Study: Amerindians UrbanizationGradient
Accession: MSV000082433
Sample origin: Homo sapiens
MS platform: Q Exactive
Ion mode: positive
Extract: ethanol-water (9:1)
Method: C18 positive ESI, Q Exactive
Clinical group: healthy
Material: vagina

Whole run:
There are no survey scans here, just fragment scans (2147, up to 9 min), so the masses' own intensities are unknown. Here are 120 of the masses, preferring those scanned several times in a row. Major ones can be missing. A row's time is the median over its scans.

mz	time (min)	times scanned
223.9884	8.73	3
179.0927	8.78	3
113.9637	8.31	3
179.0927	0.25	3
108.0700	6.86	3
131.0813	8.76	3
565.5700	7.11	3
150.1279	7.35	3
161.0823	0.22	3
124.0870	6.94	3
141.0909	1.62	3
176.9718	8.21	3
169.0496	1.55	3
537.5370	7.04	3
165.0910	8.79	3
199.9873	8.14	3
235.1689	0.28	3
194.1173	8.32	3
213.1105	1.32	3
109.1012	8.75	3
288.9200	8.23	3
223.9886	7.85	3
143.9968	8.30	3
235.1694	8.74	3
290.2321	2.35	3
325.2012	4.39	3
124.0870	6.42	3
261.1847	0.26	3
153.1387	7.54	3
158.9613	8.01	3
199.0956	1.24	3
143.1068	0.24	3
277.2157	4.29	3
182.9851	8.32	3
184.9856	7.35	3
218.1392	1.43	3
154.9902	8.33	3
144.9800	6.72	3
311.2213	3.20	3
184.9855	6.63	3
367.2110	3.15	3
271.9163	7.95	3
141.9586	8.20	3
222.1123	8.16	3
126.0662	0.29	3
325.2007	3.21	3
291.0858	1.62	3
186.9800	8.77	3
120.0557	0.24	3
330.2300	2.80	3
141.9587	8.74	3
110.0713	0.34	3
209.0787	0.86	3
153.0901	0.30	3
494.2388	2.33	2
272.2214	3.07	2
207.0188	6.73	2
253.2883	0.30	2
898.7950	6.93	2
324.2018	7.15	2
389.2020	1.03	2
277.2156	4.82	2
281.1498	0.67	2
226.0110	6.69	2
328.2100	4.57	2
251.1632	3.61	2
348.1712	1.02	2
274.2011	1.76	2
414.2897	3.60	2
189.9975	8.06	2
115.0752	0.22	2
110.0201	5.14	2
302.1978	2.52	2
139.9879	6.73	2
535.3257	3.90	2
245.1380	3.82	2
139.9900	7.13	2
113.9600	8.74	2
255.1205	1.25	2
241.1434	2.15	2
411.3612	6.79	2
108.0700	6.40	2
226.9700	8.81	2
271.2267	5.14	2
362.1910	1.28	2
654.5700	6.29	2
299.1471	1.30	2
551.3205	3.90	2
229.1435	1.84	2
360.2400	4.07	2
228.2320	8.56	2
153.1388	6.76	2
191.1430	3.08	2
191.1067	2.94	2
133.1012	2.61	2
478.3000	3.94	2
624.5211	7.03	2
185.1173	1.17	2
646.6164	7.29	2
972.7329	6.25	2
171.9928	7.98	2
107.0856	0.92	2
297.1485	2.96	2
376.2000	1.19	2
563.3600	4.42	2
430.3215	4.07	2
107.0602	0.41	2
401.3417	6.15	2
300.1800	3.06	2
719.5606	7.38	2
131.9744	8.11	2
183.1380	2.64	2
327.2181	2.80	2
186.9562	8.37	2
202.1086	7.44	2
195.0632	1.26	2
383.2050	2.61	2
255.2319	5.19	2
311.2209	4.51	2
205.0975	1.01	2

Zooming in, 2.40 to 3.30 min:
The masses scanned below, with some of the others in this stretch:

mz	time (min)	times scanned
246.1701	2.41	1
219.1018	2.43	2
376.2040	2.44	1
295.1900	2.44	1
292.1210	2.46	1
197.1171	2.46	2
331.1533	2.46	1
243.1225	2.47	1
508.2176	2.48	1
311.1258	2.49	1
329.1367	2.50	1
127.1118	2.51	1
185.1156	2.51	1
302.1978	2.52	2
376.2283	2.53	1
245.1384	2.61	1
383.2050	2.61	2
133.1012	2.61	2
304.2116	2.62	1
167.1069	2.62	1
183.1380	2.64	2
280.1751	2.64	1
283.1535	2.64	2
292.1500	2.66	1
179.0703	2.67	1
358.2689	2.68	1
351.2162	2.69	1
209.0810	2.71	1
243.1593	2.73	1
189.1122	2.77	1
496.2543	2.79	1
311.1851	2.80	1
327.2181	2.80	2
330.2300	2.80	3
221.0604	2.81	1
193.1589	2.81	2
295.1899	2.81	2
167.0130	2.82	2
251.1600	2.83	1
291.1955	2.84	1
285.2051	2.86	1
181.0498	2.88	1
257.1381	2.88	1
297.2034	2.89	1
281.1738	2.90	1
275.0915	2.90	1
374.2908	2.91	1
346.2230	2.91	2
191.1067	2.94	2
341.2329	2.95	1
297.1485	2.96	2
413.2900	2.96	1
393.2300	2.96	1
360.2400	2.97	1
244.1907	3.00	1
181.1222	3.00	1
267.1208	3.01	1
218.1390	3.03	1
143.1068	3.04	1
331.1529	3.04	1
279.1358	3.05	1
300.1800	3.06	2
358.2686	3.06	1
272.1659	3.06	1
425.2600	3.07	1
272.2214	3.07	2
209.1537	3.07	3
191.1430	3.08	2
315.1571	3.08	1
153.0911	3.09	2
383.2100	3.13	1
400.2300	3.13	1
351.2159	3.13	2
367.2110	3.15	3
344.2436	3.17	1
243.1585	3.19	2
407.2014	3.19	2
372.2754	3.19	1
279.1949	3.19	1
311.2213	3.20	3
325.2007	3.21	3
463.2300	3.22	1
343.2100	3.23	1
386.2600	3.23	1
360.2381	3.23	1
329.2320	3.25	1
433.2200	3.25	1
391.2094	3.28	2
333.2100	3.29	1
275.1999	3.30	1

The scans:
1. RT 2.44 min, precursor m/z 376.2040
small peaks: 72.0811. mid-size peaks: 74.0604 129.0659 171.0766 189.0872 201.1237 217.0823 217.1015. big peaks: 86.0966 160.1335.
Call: Small ions: 129.0659 C5H9N2O2+, 86.0966 C5H12N+, 74.0604 C3H8NO+, 72.0811 C4H10N+. Possible markers: 86.0966 (leucine or isoleucine immonium).

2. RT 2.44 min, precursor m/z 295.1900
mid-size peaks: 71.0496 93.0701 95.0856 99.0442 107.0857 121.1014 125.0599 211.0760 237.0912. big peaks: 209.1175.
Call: Small ions: 107.0857 C8H11+, 95.0856 C7H11+, 93.0701 C7H9+, 71.0496 C4H7O+.

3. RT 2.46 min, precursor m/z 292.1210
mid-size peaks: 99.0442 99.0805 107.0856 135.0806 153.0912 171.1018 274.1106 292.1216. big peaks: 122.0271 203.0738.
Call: Likely formula C12H21NO5S ([M+H]+, ion C12H22NO5S+). Likely class: Carboxylic acids and derivatives.
Peaks: m/z 292.1216 precursor | m/z 274.1106 C12H20NO4S+ (loss of H2O) | m/z 203.0738 C9H15O3S+ (loss of C3H7NO2) | m/z 171.1018 C9H15O3+ | m/z 153.0912 C9H13O2+ | m/z 135.0806 C9H11O+ | m/z 122.0271 C3H8NO2S+ | m/z 107.0856 C8H11+ | m/z 99.0805 C6H11O+ | m/z 99.0442 C5H7O2+

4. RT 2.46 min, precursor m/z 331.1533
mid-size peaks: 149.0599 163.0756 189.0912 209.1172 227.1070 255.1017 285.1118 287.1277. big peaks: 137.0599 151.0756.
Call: Mass differences fit C2H6O to 285.1118.

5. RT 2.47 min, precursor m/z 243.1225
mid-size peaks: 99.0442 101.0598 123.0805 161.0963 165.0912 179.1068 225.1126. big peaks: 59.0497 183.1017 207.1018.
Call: Likely formula C12H18O5 ([M+H]+, ion C12H19O5+).
Peaks: m/z 225.1126 C12H17O4+ (loss of H2O) | m/z 207.1018 C12H15O3+ (loss of 2 H2O) | m/z 183.1017 C10H15O3+ (loss of C2H4O2) | m/z 179.1068 C11H15O2+ (loss of CH2O2 + H2O) | m/z 165.0912 C10H13O2+ (loss of C2H6O3) | m/z 161.0963 C11H13O+ | m/z 101.0598 C5H9O2+ | m/z 99.0442 C5H7O2+ | m/z 59.0497 C3H7O+

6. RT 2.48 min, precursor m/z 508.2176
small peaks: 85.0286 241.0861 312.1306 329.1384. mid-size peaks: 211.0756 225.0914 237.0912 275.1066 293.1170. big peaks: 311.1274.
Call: Likely formula C25H30O10 ([M+NH4]+, ion C25H34NO10+).
Peaks: m/z 329.1384 C19H21O5+ | m/z 311.1274 C19H19O4+ | m/z 275.1066 C19H15O2+ | m/z 241.0861 C15H13O3+ | m/z 237.0912 C16H13O2+ | m/z 225.0914 C15H13O2+ | m/z 211.0756 C14H11O2+ | m/z 85.0286 C4H5O2+

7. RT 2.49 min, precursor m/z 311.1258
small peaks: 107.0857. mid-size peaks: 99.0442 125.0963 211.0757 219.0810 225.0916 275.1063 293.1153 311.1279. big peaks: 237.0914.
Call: Likely formula C19H18O4 ([M+H]+, ion C19H19O4+).
Possible structures for C19H18O4 [M+H]+ (probability): O=C1C=CCCc2ccc(O)c(c2)-c2cc(ccc2O)CC1O, p=0.04 | O=C1Cc2ccc(O)c(c2)-c2cc(ccc2O)CCCC2OC12, p=0.04 | O=C1CCc2ccc(O)c(c2)-c2cc(ccc2O)CCC2OC12, p=0.04 | O=C1C=CC(O)Cc2ccc(O)c(c2)-c2cc(ccc2O)CC1, p=0.03 | other, p=0.85
Peaks: m/z 311.1279 precursor | m/z 275.1063 C19H15O2+ (loss of 2 H2O) | m/z 237.0914 C16H13O2+ (loss of C3H6O2) | m/z 225.0916 C15H13O2+ (loss of C4H6O2) | m/z 219.0810 C16H11O+ (loss of C3H8O3) | m/z 211.0757 C14H11O2+ | m/z 107.0857 C8H11+ | m/z 99.0442 C5H7O2+

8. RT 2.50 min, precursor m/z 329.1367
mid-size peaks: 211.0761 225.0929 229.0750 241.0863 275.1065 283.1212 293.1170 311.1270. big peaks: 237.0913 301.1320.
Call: Tentative composition C19H21O5+. The call may need more than this one scan.
Possible structures for C19H20O5 [M+H]+ (probability): O=C1CCc2ccc(O)c(c2)-c2cc(ccc2O)CC(O)C(O)C1, p=0.19 | Casuarinondiol, O=C1CCC(O)Cc2ccc(O)c(c2)-c2cc(ccc2O)CC1O, p=0.03 | other, p=0.78
Peaks: m/z 311.1270 C19H19O4+ (loss of H2O) | m/z 293.1170 C19H17O3+ (loss of 2 H2O) | m/z 275.1065 C19H15O2+ (loss of 3 H2O) | m/z 241.0863 C15H13O3+ (loss of C4H8O2) | m/z 237.0913 C16H13O2+ (loss of C3H8O3) | m/z 211.0761 C14H11O2+

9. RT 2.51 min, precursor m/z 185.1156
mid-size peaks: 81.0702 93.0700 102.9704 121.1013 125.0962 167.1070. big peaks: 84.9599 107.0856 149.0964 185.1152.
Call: Small ions: 107.0856 C8H11+, 93.0700 C7H9+, 81.0702 C6H9+.

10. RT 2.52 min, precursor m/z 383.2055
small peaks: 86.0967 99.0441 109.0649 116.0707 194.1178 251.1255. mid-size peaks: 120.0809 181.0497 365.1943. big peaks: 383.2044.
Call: Mass differences fit H2O to 365.1943. Small ions: 120.0809 C8H10N+, 116.0707 C5H10NO2+, 86.0967 C5H12N+. Possible markers: 120.0809 (phenylalanine immonium), 86.0967 (leucine or isoleucine immonium). Candidate ion formulas, none certain: C14H32N4O6P+ 0.36.

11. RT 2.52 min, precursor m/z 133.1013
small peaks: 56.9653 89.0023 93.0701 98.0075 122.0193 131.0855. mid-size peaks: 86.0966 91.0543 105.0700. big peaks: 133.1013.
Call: Mass differences fit C2H4 to 105.0700, C3H6 to 91.0543. Small ions: 131.0855 C10H11+, 105.0700 C8H9+, 93.0701 C7H9+, 91.0543 C7H7+. Possible markers: 91.0543 (benzyl or tropylium).

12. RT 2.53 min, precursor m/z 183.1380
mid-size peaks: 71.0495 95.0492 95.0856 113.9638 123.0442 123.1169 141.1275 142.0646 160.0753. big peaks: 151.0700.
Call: Likely formula C11H18O2 ([M+H]+, ion C11H19O2+). Much of the strong signal is not assigned to this ion.

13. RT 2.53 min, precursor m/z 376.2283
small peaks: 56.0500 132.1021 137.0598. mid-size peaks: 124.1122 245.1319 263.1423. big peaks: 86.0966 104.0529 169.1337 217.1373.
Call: Tentative composition C17H34N3O4S+. This scan alone may not settle the call.
Peaks: m/z 263.1423 C11H23N2O3S+ | m/z 245.1319 C11H21N2O2S+ | m/z 217.1373 C10H21N2OS+ | m/z 169.1337 C9H17N2O+ | m/z 137.0598 C8H9O2+ | m/z 132.1021 C6H14NO2+ | m/z 124.1122 C8H14N+ | m/z 104.0529 C4H10NS+ | m/z 86.0966 C5H12N+ | m/z 56.0500 C3H6N+

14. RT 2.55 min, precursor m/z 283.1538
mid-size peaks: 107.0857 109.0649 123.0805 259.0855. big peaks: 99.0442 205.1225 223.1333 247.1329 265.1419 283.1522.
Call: Mass differences fit 2 H2O to 247.1329, C2H4O2 to 223.1333. Small ions: 107.0857 C8H11+.

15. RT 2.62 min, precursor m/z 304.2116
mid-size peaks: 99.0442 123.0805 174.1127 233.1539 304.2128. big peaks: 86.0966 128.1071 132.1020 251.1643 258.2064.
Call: Likely formula C15H29NO5 ([M+H]+, ion C15H30NO5+).
Peaks: m/z 304.2128 precursor | m/z 258.2064 C14H28NO3+ (loss of CH2O2) | m/z 251.1643 C15H23O3+ (loss of 2 H2O + NH3) | m/z 233.1539 C15H21O2+ | m/z 174.1127 C8H16NO3+ | m/z 132.1020 C6H14NO2+ | m/z 128.1071 C7H14NO+ | m/z 99.0442 C5H7O2+ | m/z 86.0966 C5H12N+

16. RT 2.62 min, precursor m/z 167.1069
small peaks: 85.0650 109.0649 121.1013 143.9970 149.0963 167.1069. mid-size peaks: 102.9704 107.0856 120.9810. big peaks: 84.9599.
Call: Likely formula C10H14O2 ([M+H]+, ion C10H15O2+). Much of the strong signal is not assigned to this ion.

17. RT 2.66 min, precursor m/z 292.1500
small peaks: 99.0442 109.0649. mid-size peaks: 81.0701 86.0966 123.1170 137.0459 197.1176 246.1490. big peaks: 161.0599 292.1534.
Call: Small ions: 86.0966 C5H12N+, 81.0701 C6H9+. Possible markers: 86.0966 (leucine or isoleucine immonium).

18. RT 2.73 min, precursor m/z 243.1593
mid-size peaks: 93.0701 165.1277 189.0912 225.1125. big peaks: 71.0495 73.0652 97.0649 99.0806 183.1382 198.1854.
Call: Likely formula C13H22O4 ([M+H]+, ion C13H23O4+).
Peaks: m/z 183.1382 C11H19O2+ (loss of C2H4O2) | m/z 165.1277 C11H17O+ (loss of C2H6O3) | m/z 99.0806 C6H11O+ | m/z 97.0649 C6H9O+ | m/z 93.0701 C7H9+ | m/z 73.0652 C4H9O+ | m/z 71.0495 C4H7O+

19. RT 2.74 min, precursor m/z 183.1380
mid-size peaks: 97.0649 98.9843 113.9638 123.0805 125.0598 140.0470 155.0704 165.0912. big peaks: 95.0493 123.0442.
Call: Likely formula C11H18O2 ([M+H]+, ion C11H19O2+).

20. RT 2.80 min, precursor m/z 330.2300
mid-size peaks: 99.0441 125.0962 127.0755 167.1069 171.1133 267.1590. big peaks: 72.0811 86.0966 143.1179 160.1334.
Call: Tentative composition C17H32NO5+.
Peaks: m/z 267.1590 C15H23O4+ | m/z 167.1069 C10H15O2+ | m/z 160.1334 C8H18NO2+ | m/z 127.0755 C7H11O2+ | m/z 99.0441 C5H7O2+

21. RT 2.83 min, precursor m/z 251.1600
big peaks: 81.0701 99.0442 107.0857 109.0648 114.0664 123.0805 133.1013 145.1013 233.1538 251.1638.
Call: Unassigned.

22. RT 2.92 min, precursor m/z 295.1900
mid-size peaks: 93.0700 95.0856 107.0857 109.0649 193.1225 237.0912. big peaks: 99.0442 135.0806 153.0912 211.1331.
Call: Likely formula C17H26O4 ([M+H]+, ion C17H27O4+).
Peaks: m/z 211.1331 C12H19O3+ (loss of C5H8O) | m/z 193.1225 C12H17O2+ | m/z 153.0912 C9H13O2+ | m/z 135.0806 C9H11O+ | m/z 109.0649 C7H9O+ | m/z 107.0857 C8H11+ | m/z 99.0442 C5H7O2+ | m/z 95.0856 C7H11+ | m/z 93.0700 C7H9+

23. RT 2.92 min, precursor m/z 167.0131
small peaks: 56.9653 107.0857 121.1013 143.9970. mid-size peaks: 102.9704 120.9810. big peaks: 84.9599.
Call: Reads as inorganic or metal-containing ion.

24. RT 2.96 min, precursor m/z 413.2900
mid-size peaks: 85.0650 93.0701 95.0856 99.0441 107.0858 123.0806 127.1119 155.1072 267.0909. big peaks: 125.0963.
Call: Tentative composition C23H41O6+.
Peaks: m/z 155.1072 C9H15O2+ | m/z 127.1119 C8H15O+ | m/z 107.0858 C8H11+ | m/z 99.0441 C5H7O2+ | m/z 95.0856 C7H11+ | m/z 93.0701 C7H9+ | m/z 85.0650 C5H9O+

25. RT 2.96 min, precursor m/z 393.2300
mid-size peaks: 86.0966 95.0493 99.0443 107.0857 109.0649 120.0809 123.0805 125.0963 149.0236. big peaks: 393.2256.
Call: Small ions: 120.0809 C8H10N+, 107.0857 C8H11+, 86.0966 C5H12N+. Possible markers: 120.0809 (phenylalanine immonium), 86.0966 (leucine or isoleucine immonium).

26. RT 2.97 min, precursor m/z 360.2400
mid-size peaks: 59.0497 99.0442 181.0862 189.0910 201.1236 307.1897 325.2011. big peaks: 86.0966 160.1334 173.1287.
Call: Tentatively the lipid CAR 11:1;O2 (C18H33NO6, [M+H]+). This scan alone may not settle the call.
Peaks: m/z 325.2011 C18H29O5+ (loss of H2O + NH3) | m/z 307.1897 C18H27O4+ (loss of 2 H2O + NH3) | m/z 189.0910 C12H13O2+ | m/z 181.0862 C10H13O3+ | m/z 160.1334 C8H18NO2+ | m/z 99.0442 C5H7O2+ | m/z 86.0966 C5H12N+ | m/z 59.0497 C3H7O+

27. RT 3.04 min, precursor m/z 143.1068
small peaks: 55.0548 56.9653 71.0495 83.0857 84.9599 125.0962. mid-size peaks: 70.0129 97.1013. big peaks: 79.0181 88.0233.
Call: Likely formula C8H14O2 ([M+H]+, ion C8H15O2+). Much of the strong signal is not assigned to this ion.

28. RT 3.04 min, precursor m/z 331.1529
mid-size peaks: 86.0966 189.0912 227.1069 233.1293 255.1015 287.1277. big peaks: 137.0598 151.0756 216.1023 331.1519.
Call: Small ions: 86.0966 C5H12N+. Possible markers: 86.0966 (leucine or isoleucine immonium).

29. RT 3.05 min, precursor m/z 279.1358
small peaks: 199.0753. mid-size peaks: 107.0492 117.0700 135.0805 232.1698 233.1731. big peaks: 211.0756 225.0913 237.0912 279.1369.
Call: Tentatively Oc1ccc2cc1Oc1ccc(cc1)CCC=CC=CC2 or a related isomer (C19H18O2, [M+H]+).
Possible structures for C19H18O2 [M+H]+ (probability): Oc1ccc2cc1Oc1ccc(cc1)CCC=CC=CC2, p=0.41 | Oc1ccc2cc1-c1cc(ccc1O)CCC=CC=CC2, p=0.03 | other, p=0.56
Peaks: m/z 279.1369 precursor | m/z 237.0912 C16H13O2+ (loss of C3H6) | m/z 225.0913 C15H13O2+ (loss of C4H6) | m/z 211.0756 C14H11O2+ (loss of C5H8) | m/z 199.0753 C13H11O2+ (loss of C6H8) | m/z 135.0805 C9H11O+ | m/z 117.0700 C9H9+ | m/z 107.0492 C7H7O+

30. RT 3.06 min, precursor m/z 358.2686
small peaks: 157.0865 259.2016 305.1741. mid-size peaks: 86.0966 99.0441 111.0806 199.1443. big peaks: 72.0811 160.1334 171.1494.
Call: Likely formula C18H35N3O4 ([M+H]+, ion C18H36N3O4+). This scan alone may not settle the call.
Possible structures for C18H35N3O4 [M+H]+ (probability): CCOC(=O)C(CC(C)C)NC(=O)C(NC(=O)C(N)C(C)C)C(C)C (in silico), p=0.15 | CCOC(=O)C(NC(=O)C(NC(=O)C(N)C(C)C)C(C)C)C(C)CC (in silico), p=0.03 | other, p=0.82
Peaks: m/z 259.2016 C13H27N2O3+ (loss of C5H9NO) | m/z 199.1443 C10H19N2O2+ | m/z 171.1494 C9H19N2O+ | m/z 160.1334 C8H18NO2+ | m/z 157.0865 C8H13O3+ | m/z 111.0806 C7H11O+ | m/z 99.0441 C5H7O2+ | m/z 86.0966 C5H12N+ | m/z 72.0811 C4H10N+

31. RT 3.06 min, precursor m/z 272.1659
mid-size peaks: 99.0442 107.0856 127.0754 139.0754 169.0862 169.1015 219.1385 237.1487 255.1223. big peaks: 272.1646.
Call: Likely formula C17H21NO2 ([M+H]+, ion C17H22NO2+).
Peaks: m/z 272.1646 precursor | m/z 219.1385 C14H19O2+ (loss of C3H3N) | m/z 169.1015 C13H13+ | m/z 139.0754 C8H11O2+ | m/z 127.0754 C7H11O2+ | m/z 107.0856 C8H11+ | m/z 99.0442 C5H7O2+

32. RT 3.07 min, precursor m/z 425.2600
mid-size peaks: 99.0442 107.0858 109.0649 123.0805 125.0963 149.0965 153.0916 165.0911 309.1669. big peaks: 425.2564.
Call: Small ions: 107.0858 C8H11+.

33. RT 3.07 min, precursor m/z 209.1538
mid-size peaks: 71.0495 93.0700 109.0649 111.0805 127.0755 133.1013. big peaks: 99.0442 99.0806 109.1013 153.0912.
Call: Likely formula C13H20O2 ([M+H]+, ion C13H21O2+).
Peaks: m/z 153.0912 C9H13O2+ (loss of C4H8) | m/z 127.0755 C7H11O2+ (loss of C6H10) | m/z 111.0805 C7H11O+ (loss of C6H10O) | m/z 109.1013 C8H13+ | m/z 109.0649 C7H9O+ | m/z 99.0806 C6H11O+ | m/z 99.0442 C5H7O2+ | m/z 93.0700 C7H9+ | m/z 71.0495 C4H7O+

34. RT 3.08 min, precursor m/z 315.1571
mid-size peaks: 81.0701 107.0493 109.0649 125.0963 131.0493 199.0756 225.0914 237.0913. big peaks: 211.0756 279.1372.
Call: Mass differences fit 2 H2O to 279.1372. Small ions: 81.0701 C6H9+.

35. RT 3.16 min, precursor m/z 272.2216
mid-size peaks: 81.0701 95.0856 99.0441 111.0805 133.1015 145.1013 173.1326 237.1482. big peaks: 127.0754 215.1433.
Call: Likely formula C15H26O3 ([M+NH4]+, ion C15H30NO3+).
Peaks: m/z 173.1326 C13H17+ | m/z 145.1013 C11H13+ | m/z 127.0754 C7H11O2+ | m/z 111.0805 C7H11O+ | m/z 99.0441 C5H7O2+ | m/z 95.0856 C7H11+ | m/z 81.0701 C6H9+

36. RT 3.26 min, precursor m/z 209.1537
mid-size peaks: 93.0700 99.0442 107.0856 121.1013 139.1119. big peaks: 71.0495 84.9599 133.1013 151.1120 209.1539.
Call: Likely formula C13H20O2 ([M+H]+, ion C13H21O2+).
Possible structures for C13H20O2 [M+H]+ (probability): CC(=O)C=CC12OC1(C)CCCC2(C)C, p=0.10 | CC(=O)C=CC1C(C)=CC(O)CC1(C)C, p=0.06 | other, p=0.84
Peaks: m/z 209.1539 precursor | m/z 151.1120 C10H15O+ (loss of C3H6O) | m/z 139.1119 C9H15O+ (loss of C4H6O) | m/z 107.0856 C8H11+ | m/z 99.0442 C5H7O2+ | m/z 93.0700 C7H9+ | m/z 71.0495 C4H7O+

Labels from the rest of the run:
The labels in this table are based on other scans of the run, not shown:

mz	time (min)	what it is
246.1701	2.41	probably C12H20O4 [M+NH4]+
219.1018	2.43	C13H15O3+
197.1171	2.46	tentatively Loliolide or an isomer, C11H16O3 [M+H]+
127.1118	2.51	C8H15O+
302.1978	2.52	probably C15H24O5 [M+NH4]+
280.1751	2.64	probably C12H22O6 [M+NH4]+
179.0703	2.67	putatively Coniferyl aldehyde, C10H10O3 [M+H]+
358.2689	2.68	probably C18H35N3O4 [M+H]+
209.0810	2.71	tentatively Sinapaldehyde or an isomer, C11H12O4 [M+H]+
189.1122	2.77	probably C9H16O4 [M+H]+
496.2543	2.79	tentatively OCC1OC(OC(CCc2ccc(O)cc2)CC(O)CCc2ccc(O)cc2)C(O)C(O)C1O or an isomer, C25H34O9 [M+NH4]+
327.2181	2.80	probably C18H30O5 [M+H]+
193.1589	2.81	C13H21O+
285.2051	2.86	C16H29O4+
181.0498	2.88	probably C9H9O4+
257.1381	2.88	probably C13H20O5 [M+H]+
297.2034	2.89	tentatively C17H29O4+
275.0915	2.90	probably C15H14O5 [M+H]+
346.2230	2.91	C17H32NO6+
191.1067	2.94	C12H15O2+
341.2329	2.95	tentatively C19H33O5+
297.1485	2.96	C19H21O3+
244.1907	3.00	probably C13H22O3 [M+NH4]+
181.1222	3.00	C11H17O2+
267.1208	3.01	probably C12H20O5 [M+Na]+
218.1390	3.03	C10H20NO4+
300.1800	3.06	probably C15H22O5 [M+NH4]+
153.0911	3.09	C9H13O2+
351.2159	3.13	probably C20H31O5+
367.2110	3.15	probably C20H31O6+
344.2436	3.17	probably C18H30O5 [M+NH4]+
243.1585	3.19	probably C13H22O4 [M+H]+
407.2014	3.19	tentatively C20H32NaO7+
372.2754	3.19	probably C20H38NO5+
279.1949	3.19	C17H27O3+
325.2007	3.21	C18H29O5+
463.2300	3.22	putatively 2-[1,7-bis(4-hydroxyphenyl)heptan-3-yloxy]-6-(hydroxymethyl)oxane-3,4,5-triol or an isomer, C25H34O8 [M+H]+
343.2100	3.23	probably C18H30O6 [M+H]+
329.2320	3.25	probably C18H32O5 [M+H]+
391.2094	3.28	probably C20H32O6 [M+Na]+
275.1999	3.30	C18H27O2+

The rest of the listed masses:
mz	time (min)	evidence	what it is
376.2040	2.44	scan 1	unassigned
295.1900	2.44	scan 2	unassigned
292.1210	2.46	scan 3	probably C12H21NO5S [M+H]+
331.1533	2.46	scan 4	unassigned
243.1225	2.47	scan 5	probably C12H18O5 [M+H]+
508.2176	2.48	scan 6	probably C25H30O10 [M+NH4]+
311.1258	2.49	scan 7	probably C19H18O4 [M+H]+
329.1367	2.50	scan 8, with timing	tentatively C19H21O5+, though it may just be [M+2Na-H]+ of the molecule that gives 302.1978 (C15H24O5)
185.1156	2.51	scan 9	unassigned
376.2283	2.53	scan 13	tentatively C17H34N3O4S+
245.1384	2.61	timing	probably [M+H-H2O]+ of the molecule that gives 280.1751 (C12H22O6)
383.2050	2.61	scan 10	unassigned
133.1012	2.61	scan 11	unassigned
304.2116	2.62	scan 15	probably C15H29NO5 [M+H]+
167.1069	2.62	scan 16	probably C10H14O2 [M+H]+ (the spectrum may be mixed)
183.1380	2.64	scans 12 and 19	probably C11H18O2 [M+H]+ (the spectrum may be mixed)
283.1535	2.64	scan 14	unassigned
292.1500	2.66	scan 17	unassigned
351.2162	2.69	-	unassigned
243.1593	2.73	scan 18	probably C13H22O4 [M+H]+
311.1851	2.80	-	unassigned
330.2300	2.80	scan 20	tentatively C17H32NO5+
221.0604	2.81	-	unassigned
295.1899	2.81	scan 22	probably C17H26O4 [M+H]+
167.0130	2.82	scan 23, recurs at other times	probably an inorganic or metal-containing ion (perhaps background, or a peak's tail)
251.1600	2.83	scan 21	unassigned
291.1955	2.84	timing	probably [M+H-2H2O]+ of the molecule that gives 327.2181 (C18H30O5)
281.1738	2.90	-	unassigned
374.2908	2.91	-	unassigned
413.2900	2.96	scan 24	tentatively C23H41O6+
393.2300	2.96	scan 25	unassigned
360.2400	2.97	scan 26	tentatively CAR 11:1;O2, C18H33NO6 [M+H]+
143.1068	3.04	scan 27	probably C8H14O2 [M+H]+ (the spectrum may be mixed)
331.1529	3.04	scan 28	unassigned
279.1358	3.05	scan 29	tentatively Oc1ccc2cc1Oc1ccc(cc1)CCC=CC=CC2 or an isomer, C19H18O2 [M+H]+
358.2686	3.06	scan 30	probably C18H35N3O4 [M+H]+
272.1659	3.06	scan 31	probably C17H21NO2 [M+H]+
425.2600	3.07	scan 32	unassigned
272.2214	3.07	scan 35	probably C15H26O3 [M+NH4]+
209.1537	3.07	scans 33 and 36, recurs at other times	probably C13H20O2 [M+H]+ (perhaps background, or a peak's tail)
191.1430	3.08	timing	probably [M+H-2H2O]+ of the molecule that gives 244.1907 (C13H22O3)
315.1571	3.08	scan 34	unassigned
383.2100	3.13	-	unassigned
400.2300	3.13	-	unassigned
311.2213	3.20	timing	probably [M+H-H2O]+ of the molecule that gives 329.2320 (C18H32O5)
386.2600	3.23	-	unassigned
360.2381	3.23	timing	probably [M+NH4]+ of the molecule that gives 343.2100 (C18H30O6)
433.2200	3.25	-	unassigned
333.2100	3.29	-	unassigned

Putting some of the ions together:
- At 2.64 min, 2 masses probably come from one molecule, C12H22O6: 280.1751 [M+NH4]+ and 245.1384 [M+H-H2O]+.
- At 2.80 min, 2 masses probably come from one molecule, C18H30O5: 327.2181 [M+H]+ and 291.1955 [M+H-2H2O]+.
- At 3.00 min, 2 masses probably come from one molecule, C13H22O3: 244.1907 [M+NH4]+ and 191.1430 [M+H-2H2O]+.
- At 3.23 min, 2 masses probably come from one molecule, C18H30O6: 343.2100 [M+H]+ and 360.2381 [M+NH4]+.
- At 3.25 min, 2 masses probably come from one molecule, C18H32O5: 329.2320 [M+H]+ and 311.2213 [M+H-H2O]+.